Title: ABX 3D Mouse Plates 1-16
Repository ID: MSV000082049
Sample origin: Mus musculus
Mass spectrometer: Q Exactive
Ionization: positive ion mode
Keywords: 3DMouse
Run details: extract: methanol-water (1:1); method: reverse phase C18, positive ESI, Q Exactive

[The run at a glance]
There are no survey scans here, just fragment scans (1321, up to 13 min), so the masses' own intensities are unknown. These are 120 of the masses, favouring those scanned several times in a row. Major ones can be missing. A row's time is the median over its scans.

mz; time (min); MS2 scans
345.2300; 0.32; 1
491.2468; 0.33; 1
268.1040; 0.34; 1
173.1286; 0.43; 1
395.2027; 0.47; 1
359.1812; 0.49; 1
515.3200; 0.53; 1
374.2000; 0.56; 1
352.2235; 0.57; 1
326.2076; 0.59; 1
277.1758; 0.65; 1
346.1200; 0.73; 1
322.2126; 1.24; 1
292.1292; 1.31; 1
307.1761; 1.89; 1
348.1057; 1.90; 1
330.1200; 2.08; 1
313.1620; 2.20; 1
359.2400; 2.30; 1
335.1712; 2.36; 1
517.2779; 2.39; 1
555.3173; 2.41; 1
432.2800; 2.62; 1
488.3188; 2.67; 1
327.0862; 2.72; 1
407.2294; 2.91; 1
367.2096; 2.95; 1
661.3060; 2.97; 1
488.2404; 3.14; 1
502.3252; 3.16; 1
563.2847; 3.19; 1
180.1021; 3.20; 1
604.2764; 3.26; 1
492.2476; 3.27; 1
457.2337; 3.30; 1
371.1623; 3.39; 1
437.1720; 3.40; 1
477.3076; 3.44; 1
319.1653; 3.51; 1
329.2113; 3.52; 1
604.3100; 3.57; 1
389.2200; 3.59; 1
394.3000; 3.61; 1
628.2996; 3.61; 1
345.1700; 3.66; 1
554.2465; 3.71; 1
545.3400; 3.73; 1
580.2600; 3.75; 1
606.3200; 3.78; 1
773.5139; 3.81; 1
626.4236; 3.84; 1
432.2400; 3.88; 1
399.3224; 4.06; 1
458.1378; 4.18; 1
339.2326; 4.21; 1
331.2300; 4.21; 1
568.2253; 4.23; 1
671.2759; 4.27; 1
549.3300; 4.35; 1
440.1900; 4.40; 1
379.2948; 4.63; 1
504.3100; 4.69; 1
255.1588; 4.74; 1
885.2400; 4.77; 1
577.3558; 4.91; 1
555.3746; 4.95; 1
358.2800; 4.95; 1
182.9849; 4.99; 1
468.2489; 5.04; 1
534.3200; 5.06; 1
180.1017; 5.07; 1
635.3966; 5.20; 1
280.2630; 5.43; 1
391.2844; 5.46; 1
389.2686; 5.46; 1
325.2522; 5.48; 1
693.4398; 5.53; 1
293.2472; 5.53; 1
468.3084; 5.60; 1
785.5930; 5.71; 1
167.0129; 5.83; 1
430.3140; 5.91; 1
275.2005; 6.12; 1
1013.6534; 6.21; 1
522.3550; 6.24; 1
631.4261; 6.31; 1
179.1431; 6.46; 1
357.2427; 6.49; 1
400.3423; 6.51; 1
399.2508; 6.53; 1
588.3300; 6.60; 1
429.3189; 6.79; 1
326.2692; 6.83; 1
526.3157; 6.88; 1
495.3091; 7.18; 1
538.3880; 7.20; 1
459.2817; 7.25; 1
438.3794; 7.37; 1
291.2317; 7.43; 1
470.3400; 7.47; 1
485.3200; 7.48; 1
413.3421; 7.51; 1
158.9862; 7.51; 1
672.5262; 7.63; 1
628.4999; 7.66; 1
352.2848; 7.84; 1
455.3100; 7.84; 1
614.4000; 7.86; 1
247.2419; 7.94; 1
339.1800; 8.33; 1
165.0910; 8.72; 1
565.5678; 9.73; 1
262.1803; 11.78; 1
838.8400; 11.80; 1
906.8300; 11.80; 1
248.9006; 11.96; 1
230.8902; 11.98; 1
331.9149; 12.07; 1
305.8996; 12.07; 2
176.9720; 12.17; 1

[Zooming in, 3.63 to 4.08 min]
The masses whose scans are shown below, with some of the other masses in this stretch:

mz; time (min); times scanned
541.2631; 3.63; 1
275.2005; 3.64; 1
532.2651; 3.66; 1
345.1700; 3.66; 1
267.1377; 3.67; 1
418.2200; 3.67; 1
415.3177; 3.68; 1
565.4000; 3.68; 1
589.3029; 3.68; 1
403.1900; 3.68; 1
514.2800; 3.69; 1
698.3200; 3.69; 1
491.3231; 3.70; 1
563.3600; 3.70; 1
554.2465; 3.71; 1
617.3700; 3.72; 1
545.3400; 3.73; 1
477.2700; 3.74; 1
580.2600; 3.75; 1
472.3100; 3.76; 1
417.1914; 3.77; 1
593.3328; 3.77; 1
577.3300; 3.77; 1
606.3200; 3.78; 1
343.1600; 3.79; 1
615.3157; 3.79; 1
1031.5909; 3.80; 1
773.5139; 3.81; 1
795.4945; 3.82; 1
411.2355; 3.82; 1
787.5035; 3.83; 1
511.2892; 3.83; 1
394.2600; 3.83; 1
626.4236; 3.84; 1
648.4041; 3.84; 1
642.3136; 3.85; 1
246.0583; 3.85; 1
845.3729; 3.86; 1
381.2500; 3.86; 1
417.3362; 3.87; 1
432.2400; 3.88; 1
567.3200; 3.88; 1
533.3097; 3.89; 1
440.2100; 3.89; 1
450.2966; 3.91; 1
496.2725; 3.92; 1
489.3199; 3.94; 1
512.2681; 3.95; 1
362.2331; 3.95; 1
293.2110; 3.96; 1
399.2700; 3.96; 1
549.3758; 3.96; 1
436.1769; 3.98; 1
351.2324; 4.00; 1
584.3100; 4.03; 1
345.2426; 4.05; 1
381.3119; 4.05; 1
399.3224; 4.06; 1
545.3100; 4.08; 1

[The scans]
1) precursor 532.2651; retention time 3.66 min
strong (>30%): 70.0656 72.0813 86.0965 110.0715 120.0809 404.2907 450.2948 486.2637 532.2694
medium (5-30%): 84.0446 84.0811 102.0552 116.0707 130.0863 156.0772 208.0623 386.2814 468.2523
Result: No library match. No confident formula. By mass alone: 156.0772 C6H10N3O2+, 130.0863 C6H12NO2+, 120.0809 C8H10N+, 116.0707 C5H10NO2+, 110.0715 C5H8N3+, 102.0552 C4H8NO2+, 86.0965 C5H12N+, 84.0811 C5H10N+, 84.0446 C4H6NO+, 72.0813 C4H10N+, 70.0656 C4H8N+. Possible markers: 120.0809 (phenylalanine immonium), 110.0715 (histidine immonium), 86.0965 (leucine or isoleucine immonium).

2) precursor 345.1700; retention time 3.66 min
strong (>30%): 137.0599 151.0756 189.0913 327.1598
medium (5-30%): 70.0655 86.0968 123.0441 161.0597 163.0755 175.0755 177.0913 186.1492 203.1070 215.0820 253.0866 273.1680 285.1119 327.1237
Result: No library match. No confident formula. Precursor loses H2O to 327.1598. By mass alone: 123.0441 C7H7O2+, 86.0968 C5H12N+, 70.0655 C4H8N+.

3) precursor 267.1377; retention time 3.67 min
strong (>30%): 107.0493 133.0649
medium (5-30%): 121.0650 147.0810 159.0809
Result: Composition C18H19O2+; not identified further. (p = 1.00).
Peak formulas, by exact mass:
  107.0493: C7H7O+
  121.0650: C8H9O+
  133.0649: C9H9O+
  147.0810: C10H11O+
  159.0809: C11H11O+

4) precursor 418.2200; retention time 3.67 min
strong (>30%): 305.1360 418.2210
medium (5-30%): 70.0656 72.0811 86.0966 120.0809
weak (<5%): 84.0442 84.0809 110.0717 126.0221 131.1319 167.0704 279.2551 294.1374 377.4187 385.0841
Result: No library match. No confident formula. By mass alone: 120.0809 C8H10N+, 86.0966 C5H12N+, 84.0809 C5H10N+, 84.0442 C4H6NO+, 72.0811 C4H10N+, 70.0656 C4H8N+. Possible markers: 120.0809 (phenylalanine immonium), 86.0966 (leucine or isoleucine immonium), 70.0656 (proline immonium).

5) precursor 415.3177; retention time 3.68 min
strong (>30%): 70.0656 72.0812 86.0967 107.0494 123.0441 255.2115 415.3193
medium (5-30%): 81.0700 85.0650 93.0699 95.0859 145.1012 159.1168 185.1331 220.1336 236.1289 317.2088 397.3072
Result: Ion C22H43N2O5+, likely [M+H]+ of C22H42N2O5; structure open. A better scan would help confirm this. (p = 0.78).
Peak formulas, by exact mass:
  70.0656: C4H8N+
  72.0812: C4H10N+
  81.0700: C6H9+
  85.0650: C5H9O+
  86.0967: C5H12N+
  93.0699: C7H9+
  95.0859: C7H11+
  107.0494: C7H7O+
  123.0441: C7H7O2+
  145.1012: C11H13+
  159.1168: C12H15+
  185.1331: C14H17+
  220.1336: C13H18NO2+
  255.2115: C19H27+
  317.2088: C15H29N2O5+ loss of C7H14
  397.3072: C22H41N2O4+ loss of H2O
  415.3193: precursor

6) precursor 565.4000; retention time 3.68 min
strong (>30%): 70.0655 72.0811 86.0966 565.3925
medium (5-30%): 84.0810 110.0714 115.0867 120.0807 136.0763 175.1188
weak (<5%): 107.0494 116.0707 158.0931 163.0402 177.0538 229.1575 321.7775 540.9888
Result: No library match. No confident formula. By mass alone: 136.0763 C8H10NO+, 120.0807 C8H10N+, 116.0707 C5H10NO2+, 115.0867 C5H11N2O+, 110.0714 C5H8N3+, 107.0494 C7H7O+, 86.0966 C5H12N+, 84.0810 C5H10N+, 72.0811 C4H10N+, 70.0655 C4H8N+. Possible markers: 120.0807 (phenylalanine immonium), 110.0714 (histidine immonium), 86.0966 (leucine or isoleucine immonium).

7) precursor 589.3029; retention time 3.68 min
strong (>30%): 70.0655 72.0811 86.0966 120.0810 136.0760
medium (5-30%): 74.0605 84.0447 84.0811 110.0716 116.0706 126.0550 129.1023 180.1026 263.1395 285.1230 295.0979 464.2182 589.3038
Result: Best ion formula, uncertain: C33H41N4O6+. (p = 0.54).
Peak formulas, by exact mass:
  70.0655: C4H8N+
  72.0811: C4H10N+
  74.0605: C3H8NO+
  84.0447: C4H6NO+
  84.0811: C5H10N+
  86.0966: C5H12N+
  110.0716: C5H8N3+
  116.0706: C5H10NO2+
  120.0810: C8H10N+
  126.0550: C6H8NO2+
  129.1023: C6H13N2O+
  136.0760: C8H10NO+
  180.1026: C10H14NO2+
  263.1395: C14H19N2O3+
  285.1230: C16H17N2O3+
  464.2182: C26H30N3O5+
  589.3038: precursor

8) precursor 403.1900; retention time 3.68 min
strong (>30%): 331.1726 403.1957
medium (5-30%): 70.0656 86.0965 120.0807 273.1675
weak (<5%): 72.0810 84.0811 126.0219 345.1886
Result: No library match. No confident formula. By mass alone: 120.0807 C8H10N+, 86.0965 C5H12N+, 70.0656 C4H8N+. Possible markers: 86.0965 (leucine or isoleucine immonium), 70.0656 (proline immonium).

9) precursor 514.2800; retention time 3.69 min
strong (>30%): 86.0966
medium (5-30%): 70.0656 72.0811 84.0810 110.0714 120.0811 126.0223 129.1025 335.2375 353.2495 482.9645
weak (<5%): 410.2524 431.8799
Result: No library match. No confident formula. By mass alone: 129.1025 C6H13N2O+, 120.0811 C8H10N+, 110.0714 C5H8N3+, 86.0966 C5H12N+, 84.0810 C5H10N+, 72.0811 C4H10N+, 70.0656 C4H8N+. Possible markers: 120.0811 (phenylalanine immonium), 86.0966 (leucine or isoleucine immonium), 70.0656 (proline immonium).

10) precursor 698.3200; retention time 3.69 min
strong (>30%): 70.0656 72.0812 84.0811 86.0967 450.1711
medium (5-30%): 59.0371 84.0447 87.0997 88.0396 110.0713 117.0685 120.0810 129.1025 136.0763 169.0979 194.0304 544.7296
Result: Best ion formula, uncertain: C35H48N5O8S+. A better scan would help confirm this. (p = 0.59).
Peak formulas, by exact mass:
  70.0656: C4H8N+
  72.0812: C4H10N+
  84.0447: C4H6NO+
  84.0811: C5H10N+
  86.0967: C5H12N+
  88.0396: C3H6NO2+
  110.0713: C5H8N3+
  120.0810: C8H10N+
  129.1025: C6H13N2O+
  136.0763: C8H10NO+
  169.0979: C8H13N2O2+
  450.1711: C21H28N3O6S+

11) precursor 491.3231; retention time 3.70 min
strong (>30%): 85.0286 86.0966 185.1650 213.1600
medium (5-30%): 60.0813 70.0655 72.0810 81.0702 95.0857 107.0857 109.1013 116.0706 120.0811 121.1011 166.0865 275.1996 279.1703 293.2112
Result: [M+H]+ of C26H42N4O5; a weak lead is CC(C)CC(N)C(=O)NC(CC(C)C)C(=O)NC(C(=O)NC(Cc1ccccc1)C(=O)O)C(C)C or something close to it. (p = 0.52). Likely class: Polypeptides. A better scan would help confirm this.
Peak formulas, by exact mass:
  60.0813: C3H10N+
  70.0655: C4H8N+
  72.0810: C4H10N+
  81.0702: C6H9+
  85.0286: C4H5O2+
  86.0966: C5H12N+
  95.0857: C7H11+
  107.0857: C8H11+
  109.1013: C8H13+
  116.0706: C5H10NO2+
  120.0811: C8H10N+
  121.1011: C9H13+
  166.0865: C9H12NO2+
  185.1650: C10H21N2O+
  213.1600: C11H21N2O2+
  275.1996: C16H25N3O+•
  279.1703: C15H23N2O3+
  293.2112: C18H29O3+

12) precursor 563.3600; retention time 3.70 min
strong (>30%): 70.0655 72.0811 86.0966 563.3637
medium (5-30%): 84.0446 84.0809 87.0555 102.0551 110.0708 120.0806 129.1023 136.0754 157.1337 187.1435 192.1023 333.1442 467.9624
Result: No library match. Formula candidates: C33H47N4O4+, score 0.09. By mass alone: 157.1337 C8H17N2O+, 129.1023 C6H13N2O+, 120.0806 C8H10N+, 110.0708 C5H8N3+, 102.0551 C4H8NO2+, 87.0555 C3H7N2O+, 86.0966 C5H12N+, 84.0809 C5H10N+, 84.0446 C4H6NO+, 72.0811 C4H10N+, 70.0655 C4H8N+. Possible markers: 120.0806 (phenylalanine immonium), 86.0966 (leucine or isoleucine immonium), 70.0655 (proline immonium).

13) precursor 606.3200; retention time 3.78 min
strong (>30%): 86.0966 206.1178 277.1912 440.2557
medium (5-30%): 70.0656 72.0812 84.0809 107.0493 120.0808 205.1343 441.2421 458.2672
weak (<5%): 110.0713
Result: Best ion formula, uncertain: C34H44N3O7+. (p = 0.62).
Peak formulas, by exact mass:
  70.0656: C4H8N+
  72.0812: C4H10N+
  84.0809: C5H10N+
  86.0966: C5H12N+
  107.0493: C7H7O+
  110.0713: C5H8N3+
  120.0808: C8H10N+
  205.1343: C12H17N2O+
  206.1178: C12H16NO2+
  277.1912: C16H25N2O2+
  440.2557: C25H34N3O4+
  441.2421: C30H33O3+
Candidates for C34H43N3O7 [M+H]+, with the chance of each:
  O=C(CCc1ccc(O)cc1)NCCCCN(CCCNC(=O)CCc1ccc(O)cc1)C(=O)CCc1ccc(O)c(O)c1 (in silico) 6%
  O=C(CCc1ccc(O)c(O)c1)NCCCCN(CCCNC(=O)CCc1ccc(O)cc1)C(=O)CCc1ccc(O)cc1 (in silico) 4%
  something else 90%

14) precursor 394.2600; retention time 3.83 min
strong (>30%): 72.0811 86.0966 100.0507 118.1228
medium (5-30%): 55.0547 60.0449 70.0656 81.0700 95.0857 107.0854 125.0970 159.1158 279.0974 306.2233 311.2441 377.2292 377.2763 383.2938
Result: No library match. Formula candidates: C23H32N5O+, score 0.81. The first would be C23H31N5O as [M+H]+. Under C23H32N5O+: assigned product ions: 125.0970 C8H13O+, 118.1228 C6H16NO+, 107.0854 C8H11+, 100.0507 C3H6N3O+, 95.0857 C7H11+, 86.0966 C5H12N+, 81.0700 C6H9+, 72.0811 C4H10N+, 70.0656 C4H8N+, 60.0449 C2H6NO+, 55.0547 C4H7+.

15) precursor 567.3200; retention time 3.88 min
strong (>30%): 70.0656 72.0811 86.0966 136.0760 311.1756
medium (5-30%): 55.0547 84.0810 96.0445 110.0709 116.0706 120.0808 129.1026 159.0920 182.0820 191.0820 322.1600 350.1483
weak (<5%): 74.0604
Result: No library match. No confident formula. By mass alone: 159.0920 C10H11N2+, 136.0760 C8H10NO+, 129.1026 C6H13N2O+, 120.0808 C8H10N+, 116.0706 C5H10NO2+, 110.0709 C5H8N3+, 96.0445 C5H6NO+, 86.0966 C5H12N+, 84.0810 C5H10N+, 72.0811 C4H10N+, 70.0656 C4H8N+, 55.0547 C4H7+. Possible markers: 136.0760 (tyrosine immonium), 120.0808 (phenylalanine immonium), 86.0966 (leucine or isoleucine immonium).

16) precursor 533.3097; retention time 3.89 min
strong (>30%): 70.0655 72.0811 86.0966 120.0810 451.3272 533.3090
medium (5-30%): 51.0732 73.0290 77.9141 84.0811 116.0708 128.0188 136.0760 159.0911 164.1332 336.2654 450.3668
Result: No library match. No confident formula. By mass alone: 136.0760 C8H10NO+, 120.0810 C8H10N+, 116.0708 C5H10NO2+, 86.0966 C5H12N+, 84.0811 C5H10N+, 73.0290 C3H5O2+, 72.0811 C4H10N+, 70.0655 C4H8N+. Possible markers: 120.0810 (phenylalanine immonium), 86.0966 (leucine or isoleucine immonium), 84.0811 (lysine or pipecolate immonium).

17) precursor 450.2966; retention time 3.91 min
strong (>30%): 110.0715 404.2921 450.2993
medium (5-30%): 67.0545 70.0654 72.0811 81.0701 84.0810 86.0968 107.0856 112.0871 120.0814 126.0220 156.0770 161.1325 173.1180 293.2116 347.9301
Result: Best ion formula, uncertain: C24H40N3O5+. (p = 0.58).
Peak formulas, by exact mass:
  67.0545: C5H7+
  70.0654: C4H8N+
  72.0811: C4H10N+
  81.0701: C6H9+
  84.0810: C5H10N+
  86.0968: C5H12N+
  107.0856: C8H11+
  110.0715: C5H8N3+
  112.0871: C5H10N3+
  120.0814: C8H10N+
  156.0770: C6H10N3O2+
  161.1325: C12H17+
  173.1180: C9H17O3+
  293.2116: C18H29O3+
  404.2921: C23H38N3O3+ loss of CH2O2
  450.2993: precursor

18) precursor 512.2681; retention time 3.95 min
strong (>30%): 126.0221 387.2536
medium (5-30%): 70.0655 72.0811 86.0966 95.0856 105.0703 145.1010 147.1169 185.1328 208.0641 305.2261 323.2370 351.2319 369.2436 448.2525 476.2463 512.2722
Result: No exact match. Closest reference: taurohyocholic acid, CC(CCC(=O)NCCS(=O)(=O)O)C1CCC2C3C(O)C(O)C4CC(O)CCC4(C)C3CCC12C ([M+H-2H2O]+ 480.2778), shifted by +31.9898 (+O2). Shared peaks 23, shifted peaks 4. Ion formula C26H42NO7S+. The scaffold is a hypothesis.
Peak formulas, by exact mass:
  95.0856: C7H11+
  105.0703: C8H9+
  126.0221: C2H8NO3S+
  145.1010: C11H13+
  147.1169: C11H15+
  185.1328: C14H17+
  208.0641: C7H14NO4S+
  351.2319: C24H31O2+
  369.2436: C24H33O3+
  387.2536: C24H35O4+
  512.2722: precursor

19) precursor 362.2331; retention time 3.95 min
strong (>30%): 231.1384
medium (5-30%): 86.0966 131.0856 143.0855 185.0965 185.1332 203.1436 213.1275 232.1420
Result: Ion C21H32NO4+, likely [M+H]+ of C21H31NO4; structure open. (p = 0.78).
Peak formulas, by exact mass:
  86.0966: C5H12N+
  131.0856: C10H11+
  143.0855: C11H11+
  185.0965: C13H13O+
  185.1332: C14H17+
  203.1436: C14H19O+
  213.1275: C15H17O+
  231.1384: C15H19O2+

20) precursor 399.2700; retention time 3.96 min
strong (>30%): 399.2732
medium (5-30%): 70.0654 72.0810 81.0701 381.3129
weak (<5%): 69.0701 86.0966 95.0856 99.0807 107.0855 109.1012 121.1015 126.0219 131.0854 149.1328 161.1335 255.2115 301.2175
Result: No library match. No confident formula. By mass alone: 149.1328 C11H17+, 131.0854 C10H11+, 121.1015 C9H13+, 109.1012 C8H13+, 107.0855 C8H11+, 99.0807 C6H11O+, 95.0856 C7H11+, 86.0966 C5H12N+, 81.0701 C6H9+, 72.0810 C4H10N+, 70.0654 C4H8N+, 69.0701 C5H9+. Possible markers: 86.0966 (leucine or isoleucine immonium), 70.0654 (proline immonium).

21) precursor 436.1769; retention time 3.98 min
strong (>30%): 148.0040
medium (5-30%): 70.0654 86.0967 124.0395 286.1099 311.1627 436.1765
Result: Ion C20H31NNaO6S+, likely [M+Na]+ of C20H31NO6S; structure open. Another ion of the same compound would help confirm this. (p = 0.77).
Peak formulas, by exact mass:
  70.0654: C4H8N+
  86.0967: C5H12N+
  124.0395: C6H6NO2+
  286.1099: C11H21NNaO4S+
  311.1627: C18H24NaO3+
  436.1765: precursor

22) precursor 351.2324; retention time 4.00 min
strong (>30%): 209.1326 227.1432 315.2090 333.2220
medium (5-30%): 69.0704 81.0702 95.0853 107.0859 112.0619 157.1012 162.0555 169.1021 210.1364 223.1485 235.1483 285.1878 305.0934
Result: Composition C24H31O2+; not identified further. (p = 0.99).
Peak formulas, by exact mass:
  69.0704: C5H9+
  81.0702: C6H9+
  95.0853: C7H11+
  107.0859: C8H11+
  157.1012: C12H13+
  169.1021: C13H13+
  209.1326: C16H17+
  223.1485: C17H19+
  227.1432: C16H19O+
  235.1483: C18H19+
  333.2220: C24H29O+ loss of H2O

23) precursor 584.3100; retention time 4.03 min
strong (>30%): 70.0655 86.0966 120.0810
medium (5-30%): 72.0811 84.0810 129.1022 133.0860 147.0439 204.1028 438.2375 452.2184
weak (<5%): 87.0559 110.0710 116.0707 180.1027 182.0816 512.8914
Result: Ion C30H47KN3O6+, likely [M+K]+ of C30H47N3O6; structure open. Another ion of the same compound would help confirm this. (p = 0.79).
Peak formulas, by exact mass:
  70.0655: C4H8N+
  72.0811: C4H10N+
  84.0810: C5H10N+
  86.0966: C5H12N+
  87.0559: C3H7N2O+
  110.0710: C5H8N3+
  116.0707: C5H10NO2+
  120.0810: C8H10N+
  129.1022: C6H13N2O+
  147.0439: C9H7O2+
  180.1027: C10H14NO2+
  182.0816: C9H12NO3+
  204.1028: C12H14NO2+
  438.2375: C20H37KN3O5+
  452.2184: C20H35KN3O6+

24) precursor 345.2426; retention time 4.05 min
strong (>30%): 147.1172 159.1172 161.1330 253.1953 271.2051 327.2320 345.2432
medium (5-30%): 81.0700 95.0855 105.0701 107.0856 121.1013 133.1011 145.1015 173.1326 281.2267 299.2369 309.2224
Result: Level 3: related to the [M+H-H2O]+ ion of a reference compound, CC1(C(=O)O)CCCC2(C)C1CCC13CC(CCC21)C1(CO)OC31, with +C2H4 (+28.0313 Da). (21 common, 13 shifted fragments) Ion formula C22H33O3+. The formula is firmer than the structure.
Peak formulas, by exact mass:
  81.0700: C6H9+
  95.0855: C7H11+
  105.0701: C8H9+
  107.0856: C8H11+
  121.1013: C9H13+
  133.1011: C10H13+
  145.1015: C11H13+
  147.1172: C11H15+
  159.1172: C12H15+
  161.1330: C12H17+
  173.1326: C13H17+
  253.1953: C19H25+ loss of C3H8O3
  271.2051: C19H27O+ loss of C3H6O2
  281.2267: C21H29+ loss of CH2O2 + H2O
  299.2369: C21H31O+ loss of CH2O2
  309.2224: C22H29O+ loss of 2 H2O
  327.2320: C22H31O2+ loss of H2O
  345.2432: precursor

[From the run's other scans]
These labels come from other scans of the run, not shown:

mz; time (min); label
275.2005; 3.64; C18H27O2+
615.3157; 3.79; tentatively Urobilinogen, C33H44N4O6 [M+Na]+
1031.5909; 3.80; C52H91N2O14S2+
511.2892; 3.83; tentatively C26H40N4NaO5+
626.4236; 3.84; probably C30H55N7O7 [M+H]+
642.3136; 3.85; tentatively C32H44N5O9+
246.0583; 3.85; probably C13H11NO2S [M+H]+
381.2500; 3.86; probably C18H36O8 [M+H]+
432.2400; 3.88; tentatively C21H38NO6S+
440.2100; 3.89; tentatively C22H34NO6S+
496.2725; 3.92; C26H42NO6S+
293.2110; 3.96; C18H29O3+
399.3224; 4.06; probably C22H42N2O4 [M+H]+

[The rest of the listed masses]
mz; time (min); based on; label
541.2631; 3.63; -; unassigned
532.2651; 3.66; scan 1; unassigned
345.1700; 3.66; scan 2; unassigned
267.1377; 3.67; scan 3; C18H19O2+
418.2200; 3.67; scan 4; unassigned
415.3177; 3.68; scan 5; probably C22H42N2O5 [M+H]+
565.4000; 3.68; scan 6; unassigned
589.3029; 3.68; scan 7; tentatively C33H41N4O6+
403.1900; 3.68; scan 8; unassigned
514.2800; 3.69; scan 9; unassigned
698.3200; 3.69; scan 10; tentatively C35H48N5O8S+
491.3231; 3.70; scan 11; tentatively CC(C)CC(N)C(=O)NC(CC(C)C)C(=O)NC(C(=O)NC(Cc1ccccc1)C(=O)O)C(C)C or an isomer, C26H42N4O5 [M+H]+
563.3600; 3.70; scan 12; unassigned
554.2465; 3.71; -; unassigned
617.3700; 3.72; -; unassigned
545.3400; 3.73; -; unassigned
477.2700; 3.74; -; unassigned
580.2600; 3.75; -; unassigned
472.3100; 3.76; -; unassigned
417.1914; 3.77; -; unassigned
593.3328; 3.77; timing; probably [M+H]+ of the molecule that gives 615.3157 (tentatively Urobilinogen)
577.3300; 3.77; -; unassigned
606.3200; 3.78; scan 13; tentatively C34H44N3O7+
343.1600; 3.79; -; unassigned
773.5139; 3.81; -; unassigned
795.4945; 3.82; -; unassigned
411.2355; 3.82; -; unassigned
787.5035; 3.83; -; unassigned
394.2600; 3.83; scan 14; unassigned
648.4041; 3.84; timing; probably [M+Na]+ of the molecule that gives 626.4236 (C30H55N7O7)
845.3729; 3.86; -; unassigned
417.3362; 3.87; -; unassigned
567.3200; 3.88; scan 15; unassigned
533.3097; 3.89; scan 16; unassigned
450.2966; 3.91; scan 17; tentatively C24H40N3O5+
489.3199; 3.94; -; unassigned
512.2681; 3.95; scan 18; C26H42NO7S+
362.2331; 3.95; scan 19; probably C21H31NO4 [M+H]+
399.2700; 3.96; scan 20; unassigned
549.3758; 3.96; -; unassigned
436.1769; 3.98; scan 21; probably C20H31NO6S [M+Na]+
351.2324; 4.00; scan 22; C24H31O2+
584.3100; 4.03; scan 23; probably C30H47N3O6 [M+K]+
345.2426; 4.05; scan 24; C22H33O3+
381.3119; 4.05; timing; probably [M+H-H2O]+ of the molecule that gives 399.3224 (C22H42N2O4)
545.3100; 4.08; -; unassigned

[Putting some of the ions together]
- At 3.79 min, 2 masses probably come from one molecule, tentatively Urobilinogen (C33H44N4O6): 615.3157 [M+Na]+ and 593.3328 [M+H]+.
- At 3.84 min, 2 masses probably come from one molecule, C30H55N7O7: 626.4236 [M+H]+ and 648.4041 [M+Na]+.
- At 4.06 min, 2 masses probably come from one molecule, C22H42N2O4: 399.3224 [M+H]+ and 381.3119 [M+H-H2O]+.